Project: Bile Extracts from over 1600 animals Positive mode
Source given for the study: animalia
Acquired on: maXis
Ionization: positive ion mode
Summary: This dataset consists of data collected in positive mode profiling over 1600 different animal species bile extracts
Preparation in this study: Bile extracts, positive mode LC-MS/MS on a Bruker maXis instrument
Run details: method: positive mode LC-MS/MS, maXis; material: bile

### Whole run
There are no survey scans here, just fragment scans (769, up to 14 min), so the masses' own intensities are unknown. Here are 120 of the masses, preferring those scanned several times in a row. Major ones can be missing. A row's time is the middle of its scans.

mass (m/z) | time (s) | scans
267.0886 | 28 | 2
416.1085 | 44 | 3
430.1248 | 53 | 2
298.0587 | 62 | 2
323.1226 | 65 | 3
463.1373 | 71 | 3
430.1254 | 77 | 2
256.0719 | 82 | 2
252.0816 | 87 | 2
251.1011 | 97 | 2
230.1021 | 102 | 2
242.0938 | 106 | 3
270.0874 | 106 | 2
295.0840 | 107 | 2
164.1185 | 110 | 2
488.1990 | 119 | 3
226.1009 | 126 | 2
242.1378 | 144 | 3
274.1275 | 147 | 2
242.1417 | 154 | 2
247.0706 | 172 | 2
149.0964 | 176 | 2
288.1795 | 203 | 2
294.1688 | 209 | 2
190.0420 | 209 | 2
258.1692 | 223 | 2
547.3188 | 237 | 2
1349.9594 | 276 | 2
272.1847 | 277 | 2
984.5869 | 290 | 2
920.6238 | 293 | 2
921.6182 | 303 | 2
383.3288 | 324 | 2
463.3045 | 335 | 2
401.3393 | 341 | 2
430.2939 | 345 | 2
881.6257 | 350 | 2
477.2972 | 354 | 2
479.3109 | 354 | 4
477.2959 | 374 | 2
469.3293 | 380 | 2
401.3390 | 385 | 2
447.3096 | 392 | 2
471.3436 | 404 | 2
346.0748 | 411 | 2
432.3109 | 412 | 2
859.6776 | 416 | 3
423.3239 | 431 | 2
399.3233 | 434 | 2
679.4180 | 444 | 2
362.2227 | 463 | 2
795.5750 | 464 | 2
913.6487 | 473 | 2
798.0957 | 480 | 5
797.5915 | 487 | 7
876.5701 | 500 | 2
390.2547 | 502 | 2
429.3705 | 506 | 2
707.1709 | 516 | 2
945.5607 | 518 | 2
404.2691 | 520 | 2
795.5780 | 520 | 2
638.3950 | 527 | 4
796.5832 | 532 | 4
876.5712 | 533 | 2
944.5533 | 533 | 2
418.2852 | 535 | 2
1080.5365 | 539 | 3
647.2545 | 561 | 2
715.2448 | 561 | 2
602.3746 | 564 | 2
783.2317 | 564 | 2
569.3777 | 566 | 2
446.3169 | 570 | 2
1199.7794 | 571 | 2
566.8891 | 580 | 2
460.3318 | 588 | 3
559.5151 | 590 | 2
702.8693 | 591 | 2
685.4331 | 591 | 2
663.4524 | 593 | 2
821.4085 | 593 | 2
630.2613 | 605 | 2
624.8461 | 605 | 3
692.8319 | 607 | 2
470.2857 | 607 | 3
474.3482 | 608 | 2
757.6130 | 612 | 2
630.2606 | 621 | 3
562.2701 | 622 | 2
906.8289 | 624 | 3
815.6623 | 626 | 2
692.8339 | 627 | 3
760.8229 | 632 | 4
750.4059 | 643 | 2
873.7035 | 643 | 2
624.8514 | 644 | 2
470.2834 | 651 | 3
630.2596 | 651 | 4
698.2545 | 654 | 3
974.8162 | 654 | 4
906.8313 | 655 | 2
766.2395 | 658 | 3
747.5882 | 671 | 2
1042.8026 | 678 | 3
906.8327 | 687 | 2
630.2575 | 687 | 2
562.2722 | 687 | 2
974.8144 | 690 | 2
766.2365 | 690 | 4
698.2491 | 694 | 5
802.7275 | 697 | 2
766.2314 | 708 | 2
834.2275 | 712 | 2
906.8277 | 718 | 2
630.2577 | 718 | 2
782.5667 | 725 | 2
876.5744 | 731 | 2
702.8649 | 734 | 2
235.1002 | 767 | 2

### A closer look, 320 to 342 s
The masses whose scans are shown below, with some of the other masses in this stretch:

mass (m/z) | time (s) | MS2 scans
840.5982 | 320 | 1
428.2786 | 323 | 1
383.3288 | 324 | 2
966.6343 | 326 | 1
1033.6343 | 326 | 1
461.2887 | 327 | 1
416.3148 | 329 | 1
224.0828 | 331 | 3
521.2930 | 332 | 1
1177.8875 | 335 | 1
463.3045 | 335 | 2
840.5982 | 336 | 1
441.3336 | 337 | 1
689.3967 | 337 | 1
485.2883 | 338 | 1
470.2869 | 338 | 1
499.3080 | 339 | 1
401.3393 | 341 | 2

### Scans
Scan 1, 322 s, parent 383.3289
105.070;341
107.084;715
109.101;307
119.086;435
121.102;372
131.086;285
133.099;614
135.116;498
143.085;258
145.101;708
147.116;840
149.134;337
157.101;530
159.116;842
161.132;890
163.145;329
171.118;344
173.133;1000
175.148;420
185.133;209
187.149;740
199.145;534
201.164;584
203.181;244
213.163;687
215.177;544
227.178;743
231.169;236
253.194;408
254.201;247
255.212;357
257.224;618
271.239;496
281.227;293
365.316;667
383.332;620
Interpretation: Ion formula C27H43O+; adduct and structure open. Class: Steroids and steroid derivatives.
Assigned peaks:
- 105.070: C8H9+
- 107.084: C8H11+
- 109.101: C8H13+
- 119.086: C9H11+
- 121.102: C9H13+
- 131.086: C10H11+
- 135.116: C10H15+
- 143.085: C11H11+
- 145.101: C11H13+
- 147.116: C11H15+
- 149.134: C11H17+
- 157.101: C12H13+
- 159.116: C12H15+
- 161.132: C12H17+
- 171.118: C13H15+
- 173.133: C13H17+
- 175.148: C13H19+
- 185.133: C14H17+ (C13H26O lost)
- 187.149: C14H19+ (C13H24O lost)
- 201.164: C15H21+ (C12H22O lost)
- 203.181: C15H23+ (C12H20O lost)
- 213.163: C16H21+ (C11H22O lost)
- 227.178: C17H23+ (C10H20O lost)
- 253.194: C19H25+ (C8H18O lost)
- 255.212: C19H27+ (C8H16O lost)
- 257.224: C19H29+ (C8H14O lost)
- 281.227: C21H29+ (C6H14O lost)
- 383.332: C27H43O+ (precursor)

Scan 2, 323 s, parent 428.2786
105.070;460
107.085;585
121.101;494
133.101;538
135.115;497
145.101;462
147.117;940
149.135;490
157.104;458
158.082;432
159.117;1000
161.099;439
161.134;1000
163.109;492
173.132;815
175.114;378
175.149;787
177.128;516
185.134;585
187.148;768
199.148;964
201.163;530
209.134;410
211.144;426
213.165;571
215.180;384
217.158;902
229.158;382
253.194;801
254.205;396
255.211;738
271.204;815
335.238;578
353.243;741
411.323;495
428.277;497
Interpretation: Ion formula probably C26H38NO4+.
Assigned peaks:
- 105.070: C8H9+
- 107.085: C8H11+
- 121.101: C9H13+
- 133.101: C10H13+
- 135.115: C10H15+
- 145.101: C11H13+
- 147.117: C11H15+
- 158.082: C7H12NO3+
- 159.117: C12H15+
- 161.134: C12H17+
- 173.132: C13H17+
- 175.149: C13H19+
- 177.128: C12H17O+
- 185.134: C14H17+
- 187.148: C14H19+
- 199.148: C15H19+
- 201.163: C15H21+
- 209.134: C16H17+
- 213.165: C16H21+
- 215.180: C16H23+
- 217.158: C15H21O+
- 229.158: C16H21O+ (C10H17NO3 lost)
- 253.194: C19H25+ (C7H13NO4 lost)
- 255.211: C19H27+ (C7H11NO4 lost)
- 271.204: C19H27O+ (C7H11NO3 lost)
- 335.238: C24H31O+ (C2H7NO3 lost)
- 428.277: C26H38NO4+ (precursor)

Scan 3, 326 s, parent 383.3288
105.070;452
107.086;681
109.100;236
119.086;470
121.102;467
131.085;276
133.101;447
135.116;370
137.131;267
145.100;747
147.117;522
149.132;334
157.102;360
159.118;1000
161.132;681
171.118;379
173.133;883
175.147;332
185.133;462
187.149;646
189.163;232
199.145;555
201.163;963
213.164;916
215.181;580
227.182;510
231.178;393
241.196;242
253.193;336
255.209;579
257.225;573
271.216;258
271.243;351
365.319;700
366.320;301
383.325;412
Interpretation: Ion formula C27H43O+; adduct and structure open.
Assigned peaks:
- 105.070: C8H9+
- 107.086: C8H11+
- 109.100: C8H13+
- 119.086: C9H11+
- 121.102: C9H13+
- 131.085: C10H11+
- 133.101: C10H13+
- 135.116: C10H15+
- 137.131: C10H17+
- 145.100: C11H13+
- 147.117: C11H15+
- 149.132: C11H17+
- 157.102: C12H13+
- 159.118: C12H15+
- 161.132: C12H17+
- 171.118: C13H15+
- 173.133: C13H17+
- 175.147: C13H19+
- 185.133: C14H17+ (C13H26O lost)
- 187.149: C14H19+ (C13H24O lost)
- 189.163: C14H21+ (C13H22O lost)
- 201.163: C15H21+ (C12H22O lost)
- 213.164: C16H21+ (C11H22O lost)
- 215.181: C16H23+ (C11H20O lost)
- 227.182: C17H23+ (C10H20O lost)
- 241.196: C18H25+ (C9H18O lost)
- 253.193: C19H25+ (C8H18O lost)
- 255.209: C19H27+ (C8H16O lost)
- 257.225: C19H29+ (C8H14O lost)
- 271.243: C20H31+ (C7H12O lost)
- 365.319: C27H41+ (H2O lost)

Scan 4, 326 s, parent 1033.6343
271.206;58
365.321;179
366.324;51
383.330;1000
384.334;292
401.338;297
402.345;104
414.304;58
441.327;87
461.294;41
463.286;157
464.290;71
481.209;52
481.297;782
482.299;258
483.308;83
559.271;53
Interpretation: Ion formula probably C54H97O14S2+.
Assigned peaks:
- 271.206: C19H27O+
- 383.330: C27H43O+
- 401.338: C27H45O2+

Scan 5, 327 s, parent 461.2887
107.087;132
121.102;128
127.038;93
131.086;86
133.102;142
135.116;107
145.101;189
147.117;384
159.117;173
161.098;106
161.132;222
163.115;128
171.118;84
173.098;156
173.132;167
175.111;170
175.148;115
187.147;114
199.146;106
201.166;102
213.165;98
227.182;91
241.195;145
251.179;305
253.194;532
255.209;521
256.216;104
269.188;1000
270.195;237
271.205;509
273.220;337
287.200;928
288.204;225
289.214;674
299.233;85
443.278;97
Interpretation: Ion formula probably C27H41O6+. The call may need more than this one scan.
Assigned peaks:
- 107.087: C8H11+
- 121.102: C9H13+
- 127.038: C6H7O3+
- 131.086: C10H11+
- 133.102: C10H13+
- 135.116: C10H15+
- 145.101: C11H13+
- 147.117: C11H15+
- 159.117: C12H15+
- 161.098: C11H13O+
- 161.132: C12H17+
- 171.118: C13H15+
- 173.098: C12H13O+
- 173.132: C13H17+
- 175.111: C12H15O+
- 175.148: C13H19+
- 187.147: C14H19+
- 201.166: C15H21+
- 213.165: C16H21+
- 227.182: C17H23+
- 241.195: C18H25+
- 251.179: C19H23+
- 253.194: C19H25+
- 255.209: C19H27+
- 269.188: C19H25O+ (C8H16O5 lost)
- 271.205: C19H27O+ (C8H14O5 lost)
- 273.220: C19H29O+ (C8H12O5 lost)
- 287.200: C19H27O2+ (C8H14O4 lost)
- 289.214: C19H29O2+ (C8H12O4 lost)
- 443.278: C27H39O5+ (H2O lost)

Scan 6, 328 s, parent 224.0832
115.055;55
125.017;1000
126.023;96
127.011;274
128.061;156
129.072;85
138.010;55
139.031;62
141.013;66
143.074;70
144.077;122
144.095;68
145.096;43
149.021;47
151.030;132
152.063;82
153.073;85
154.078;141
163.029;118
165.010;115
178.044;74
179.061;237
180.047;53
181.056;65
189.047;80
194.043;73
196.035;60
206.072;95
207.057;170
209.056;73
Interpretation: Ion formula C12H15ClNO+; adduct and structure open.
Assigned peaks:
- 115.055: C9H7+ (C3H8ClNO lost)
- 125.017: C7H6Cl+ (C5H9NO lost)
- 138.010: C7H5ClN+ (C5H10O lost)
- 139.031: C8H8Cl+ (C4H7NO lost)
- 151.030: C9H8Cl+ (C3H7NO lost)
- 163.029: C10H8Cl+ (C2H7NO lost)
- 165.010: C9H6ClO+ (C3H9N lost)
- 179.061: C11H12Cl+ (CH3NO lost)
- 189.047: C12H10Cl+ (H2O + NH3 lost)
- 206.072: C12H13ClN+ (H2O lost)
- 207.057: C12H12ClO+ (NH3 lost)

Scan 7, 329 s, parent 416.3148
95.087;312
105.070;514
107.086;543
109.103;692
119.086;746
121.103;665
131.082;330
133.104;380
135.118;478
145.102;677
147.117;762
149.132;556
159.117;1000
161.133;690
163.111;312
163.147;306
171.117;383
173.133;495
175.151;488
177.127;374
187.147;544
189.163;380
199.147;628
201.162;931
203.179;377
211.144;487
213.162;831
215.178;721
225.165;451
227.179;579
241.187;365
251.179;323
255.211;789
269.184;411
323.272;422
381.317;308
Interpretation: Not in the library, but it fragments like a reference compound (CC(NC1CCC2C3CC=C4CC(O)CCC4(C)C3CCC12C)C(=O)O) offset by +54.0470 = +C4H6. (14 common, 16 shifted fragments) So [M+H]+ of C26H41NO3. The formula is firmer than the structure.
Assigned peaks:
- 95.087: C7H11+
- 105.070: C8H9+
- 107.086: C8H11+
- 109.103: C8H13+
- 119.086: C9H11+
- 121.103: C9H13+
- 135.118: C10H15+
- 145.102: C11H13+
- 147.117: C11H15+
- 149.132: C11H17+
- 159.117: C12H15+
- 161.133: C12H17+
- 163.111: C11H15O+
- 163.147: C12H19+
- 171.117: C13H15+
- 173.133: C13H17+
- 177.127: C12H17O+
- 187.147: C14H19+
- 189.163: C14H21+
- 199.147: C15H19+
- 201.162: C15H21+
- 203.179: C15H23+
- 213.162: C16H21+
- 215.178: C16H23+
- 225.165: C17H21+ (C9H21NO3 lost)
- 227.179: C17H23+ (C9H19NO3 lost)
- 255.211: C19H27+ (C7H15NO3 lost)

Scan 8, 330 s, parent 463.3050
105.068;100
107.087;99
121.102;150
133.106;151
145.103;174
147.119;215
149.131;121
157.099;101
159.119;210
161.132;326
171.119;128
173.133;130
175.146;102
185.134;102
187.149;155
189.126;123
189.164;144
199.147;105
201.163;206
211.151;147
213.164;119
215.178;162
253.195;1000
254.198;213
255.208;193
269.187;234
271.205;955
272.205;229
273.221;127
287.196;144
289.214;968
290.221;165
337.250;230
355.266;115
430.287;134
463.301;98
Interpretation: Ion formula probably C27H43O6+. A better scan would help confirm this.
Assigned peaks:
- 107.087: C8H11+
- 121.102: C9H13+
- 145.103: C11H13+
- 161.132: C12H17+
- 173.133: C13H17+
- 175.146: C13H19+
- 185.134: C14H17+
- 187.149: C14H19+
- 189.126: C13H17O+
- 189.164: C14H21+
- 199.147: C15H19+
- 201.163: C15H21+
- 211.151: C16H19+
- 213.164: C16H21+
- 215.178: C16H23+
- 253.195: C19H25+
- 269.187: C19H25O+ (C8H18O5 lost)
- 271.205: C19H27O+ (C8H16O5 lost)
- 273.221: C19H29O+ (C8H14O5 lost)
- 289.214: C19H29O2+ (C8H14O4 lost)
- 337.250: C24H33O+
- 355.266: C24H35O2+ (C3H8O4 lost)
- 463.301: C27H43O6+ (precursor)

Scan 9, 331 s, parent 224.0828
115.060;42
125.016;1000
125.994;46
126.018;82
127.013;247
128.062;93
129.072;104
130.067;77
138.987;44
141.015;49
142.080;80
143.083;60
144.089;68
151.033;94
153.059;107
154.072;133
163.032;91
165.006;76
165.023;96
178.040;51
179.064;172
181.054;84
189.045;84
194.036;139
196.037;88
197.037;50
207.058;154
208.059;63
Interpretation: Norketamine, NC1(c2ccccc2Cl)CCCCC1=O or a close isomer (C12H14ClNO, [M+H]+).
Ranked candidates for C12H14ClNO [M+H]+:
- Norketamine, NC1(c2ccccc2Cl)CCCCC1=O 46%
- other 54%
Assigned peaks:
- 125.016: C7H6Cl+ (C5H9NO lost)
- 129.072: C10H9+ (C2H6ClNO lost)
- 130.067: C9H8N+ (C3H7ClO lost)
- 151.033: C9H8Cl+ (C3H7NO lost)
- 163.032: C10H8Cl+ (C2H7NO lost)
- 178.040: C10H9ClN+ (C2H6O lost)
- 179.064: C11H12Cl+ (CH3NO lost)
- 189.045: C12H10Cl+ (H2O + NH3 lost)
- 194.036: C10H9ClNO+ (C2H6 lost)
- 207.058: C12H12ClO+ (NH3 lost)

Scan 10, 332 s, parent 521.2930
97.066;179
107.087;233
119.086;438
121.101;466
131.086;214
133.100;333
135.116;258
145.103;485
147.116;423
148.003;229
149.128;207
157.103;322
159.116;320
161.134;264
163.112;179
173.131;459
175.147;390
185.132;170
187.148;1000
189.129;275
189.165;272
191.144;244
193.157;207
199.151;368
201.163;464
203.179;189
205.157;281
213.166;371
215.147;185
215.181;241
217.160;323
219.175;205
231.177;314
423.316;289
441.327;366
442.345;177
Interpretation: Mass differences fit HPO3 to 441.327, H3PO4 to 423.316. Fragments with one fitting formula: 119.086 C9H11+, 107.087 C8H11+.

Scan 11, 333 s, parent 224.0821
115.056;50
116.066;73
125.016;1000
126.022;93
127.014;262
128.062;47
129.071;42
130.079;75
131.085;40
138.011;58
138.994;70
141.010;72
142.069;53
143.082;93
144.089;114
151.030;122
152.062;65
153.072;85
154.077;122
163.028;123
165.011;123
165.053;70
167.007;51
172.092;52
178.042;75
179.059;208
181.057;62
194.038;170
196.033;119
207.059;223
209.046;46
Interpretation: Norketamine, NC1(c2ccccc2Cl)CCCCC1=O or a close isomer (C12H14ClNO, [M+H]+).
Ranked candidates for C12H14ClNO [M+H]+:
- Norketamine, NC1(c2ccccc2Cl)CCCCC1=O 47%
- other 53%
Assigned peaks:
- 115.056: C9H7+ (C3H8ClNO lost)
- 125.016: C7H6Cl+ (C5H9NO lost)
- 129.071: C10H9+ (C2H6ClNO lost)
- 131.085: C10H11+ (C2H4ClNO lost)
- 138.011: C7H5ClN+ (C5H10O lost)
- 138.994: C7H4ClO+ (C5H11N lost)
- 141.010: C7H6ClO+ (C5H9N lost)
- 151.030: C9H8Cl+ (C3H7NO lost)
- 165.011: C9H6ClO+ (C3H9N lost)
- 178.042: C10H9ClN+ (C2H6O lost)
- 194.038: C10H9ClNO+ (C2H6 lost)
- 207.059: C12H12ClO+ (NH3 lost)

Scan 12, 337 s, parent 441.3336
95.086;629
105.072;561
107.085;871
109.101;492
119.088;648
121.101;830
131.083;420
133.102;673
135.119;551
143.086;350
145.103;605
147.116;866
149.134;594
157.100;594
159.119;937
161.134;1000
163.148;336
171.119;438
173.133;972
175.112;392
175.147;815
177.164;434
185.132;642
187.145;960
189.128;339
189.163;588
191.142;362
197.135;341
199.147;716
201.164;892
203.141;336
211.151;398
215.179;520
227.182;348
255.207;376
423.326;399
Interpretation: Ion formula probably C29H45O3+. Another ion of the same compound would help confirm this.
Assigned peaks:
- 95.086: C7H11+
- 105.072: C8H9+
- 107.085: C8H11+
- 109.101: C8H13+
- 121.101: C9H13+
- 133.102: C10H13+
- 135.119: C10H15+
- 143.086: C11H11+
- 145.103: C11H13+
- 147.116: C11H15+
- 149.134: C11H17+
- 157.100: C12H13+
- 161.134: C12H17+
- 163.148: C12H19+
- 173.133: C13H17+
- 175.112: C12H15O+
- 175.147: C13H19+
- 177.164: C13H21+
- 185.132: C14H17+
- 189.128: C13H17O+
- 189.163: C14H21+
- 191.142: C13H19O+
- 199.147: C15H19+
- 201.164: C15H21+
- 203.141: C14H19O+
- 215.179: C16H23+
- 227.182: C17H23+
- 423.326: C29H43O2+ (H2O lost)

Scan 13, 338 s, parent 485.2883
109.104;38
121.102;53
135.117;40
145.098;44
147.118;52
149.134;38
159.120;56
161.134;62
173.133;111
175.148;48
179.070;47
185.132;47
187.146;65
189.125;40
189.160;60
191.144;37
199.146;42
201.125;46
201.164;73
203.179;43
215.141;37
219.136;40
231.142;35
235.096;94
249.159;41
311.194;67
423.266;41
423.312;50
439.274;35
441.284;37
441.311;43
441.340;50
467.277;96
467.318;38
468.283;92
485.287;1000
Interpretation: Ion formula probably C27H42NaO6+. Another ion of the same compound would help confirm this.
Assigned peaks:
- 121.102: C9H13+
- 135.117: C10H15+
- 147.118: C11H15+
- 161.134: C12H17+
- 173.133: C13H17+
- 175.148: C13H19+
- 179.070: C10H11O3+
- 189.125: C11H18NaO+
- 191.144: C13H19O+
- 201.125: C12H18NaO+
- 201.164: C15H21+
- 219.136: C12H20NaO2+
- 467.277: C27H40NaO5+ (H2O lost)
- 485.287: C27H42NaO6+ (precursor)

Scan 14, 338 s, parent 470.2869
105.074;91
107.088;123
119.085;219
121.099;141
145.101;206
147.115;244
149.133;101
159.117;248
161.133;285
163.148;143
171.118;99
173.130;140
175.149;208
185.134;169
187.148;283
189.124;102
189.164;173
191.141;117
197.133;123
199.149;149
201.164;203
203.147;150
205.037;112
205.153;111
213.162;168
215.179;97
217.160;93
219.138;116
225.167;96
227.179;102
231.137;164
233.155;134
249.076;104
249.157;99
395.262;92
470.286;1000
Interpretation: Ion formula probably C21H45NO8P+. Another ion of the same compound would help confirm this.
Assigned peaks:
- 119.085: C9H11+
- 145.101: C11H13+
- 147.115: C11H15+
- 149.133: C11H17+
- 159.117: C12H15+
- 161.133: C12H17+
- 163.148: C12H19+
- 171.118: C13H15+
- 175.149: C13H19+
- 185.134: C14H17+
- 187.148: C14H19+
- 189.164: C14H21+
- 197.133: C15H17+
- 199.149: C15H19+
- 201.164: C15H21+
- 213.162: C16H21+
- 215.179: C16H23+
- 217.160: C15H21O+
- 219.138: C14H19O2+
- 227.179: C17H23+
- 231.137: C15H19O2+
- 233.155: C15H21O2+
- 470.286: C21H45NO8P+ (precursor)

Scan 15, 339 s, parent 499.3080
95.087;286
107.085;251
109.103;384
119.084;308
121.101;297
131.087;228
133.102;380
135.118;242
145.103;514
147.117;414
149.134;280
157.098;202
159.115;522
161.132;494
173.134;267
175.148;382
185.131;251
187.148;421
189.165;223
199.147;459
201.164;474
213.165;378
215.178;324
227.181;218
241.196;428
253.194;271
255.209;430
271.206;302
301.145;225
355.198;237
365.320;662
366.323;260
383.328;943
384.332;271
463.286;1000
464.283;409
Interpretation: Ion formula probably C27H47O6S+. Class: Steroids and steroid derivatives.
Assigned peaks:
- 95.087: C7H11+
- 107.085: C8H11+
- 109.103: C8H13+
- 119.084: C9H11+
- 121.101: C9H13+
- 131.087: C10H11+
- 133.102: C10H13+
- 135.118: C10H15+
- 145.103: C11H13+
- 147.117: C11H15+
- 149.134: C11H17+
- 159.115: C12H15+
- 161.132: C12H17+
- 175.148: C13H19+
- 185.131: C14H17+
- 187.148: C14H19+
- 189.165: C14H21+
- 199.147: C15H19+
- 201.164: C15H21+
- 213.165: C16H21+
- 215.178: C16H23+
- 241.196: C18H25+
- 253.194: C19H25+
- 255.209: C19H27+
- 271.206: C19H27O+
- 301.145: C15H25O4S+ (C12H22O2 lost)
- 355.198: C19H31O4S+ (C8H16O2 lost)
- 365.320: C24H45S+ (C3H2O6 lost)
- 463.286: C27H43O4S+ (2 H2O lost)

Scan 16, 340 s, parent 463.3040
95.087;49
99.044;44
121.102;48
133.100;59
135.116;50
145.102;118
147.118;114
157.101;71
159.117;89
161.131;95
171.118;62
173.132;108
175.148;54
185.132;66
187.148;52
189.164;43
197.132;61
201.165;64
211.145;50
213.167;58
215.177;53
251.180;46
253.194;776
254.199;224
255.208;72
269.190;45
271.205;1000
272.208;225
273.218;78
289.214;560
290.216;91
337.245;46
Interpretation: Likely formula C27H42O6 ([M+H]+, ion C27H43O6+).
Assigned peaks:
- 95.087: C7H11+
- 99.044: C5H7O2+
- 121.102: C9H13+
- 133.100: C10H13+
- 135.116: C10H15+
- 145.102: C11H13+
- 147.118: C11H15+
- 157.101: C12H13+
- 159.117: C12H15+
- 161.131: C12H17+
- 171.118: C13H15+
- 173.132: C13H17+
- 175.148: C13H19+
- 185.132: C14H17+
- 187.148: C14H19+
- 189.164: C14H21+
- 197.132: C15H17+
- 201.165: C15H21+
- 251.180: C19H23+
- 253.194: C19H25+
- 255.208: C19H27+
- 269.190: C19H25O+ (C8H18O5 lost)
- 271.205: C19H27O+ (C8H16O5 lost)
- 289.214: C19H29O2+ (C8H14O4 lost)

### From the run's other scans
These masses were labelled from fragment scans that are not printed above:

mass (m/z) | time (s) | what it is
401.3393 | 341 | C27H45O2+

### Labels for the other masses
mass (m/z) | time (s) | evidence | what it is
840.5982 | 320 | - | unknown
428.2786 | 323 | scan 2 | tentatively C26H38NO4+
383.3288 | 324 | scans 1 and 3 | C27H43O+
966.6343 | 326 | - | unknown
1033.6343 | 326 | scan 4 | tentatively C54H97O14S2+
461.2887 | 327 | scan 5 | tentatively C27H41O6+
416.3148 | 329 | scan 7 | probably C26H41NO3 [M+H]+
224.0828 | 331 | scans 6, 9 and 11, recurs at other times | Norketamine or an isomer, C12H14ClNO [M+H]+ (perhaps background, or a peak's tail)
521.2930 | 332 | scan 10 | unknown
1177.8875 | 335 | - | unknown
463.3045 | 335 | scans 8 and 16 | probably C27H42O6 [M+H]+
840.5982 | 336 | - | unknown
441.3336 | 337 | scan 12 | tentatively C29H45O3+
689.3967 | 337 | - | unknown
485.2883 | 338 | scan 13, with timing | probably [M+Na]+ of the molecule that gives 463.3045 (C27H42O6)
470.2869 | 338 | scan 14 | tentatively C21H45NO8P+
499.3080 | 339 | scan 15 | tentatively C27H47O6S+

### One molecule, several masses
- At 335 s, 2 masses probably come from one molecule, C27H42O6: 463.3045 [M+H]+ and 485.2883 [M+Na]+.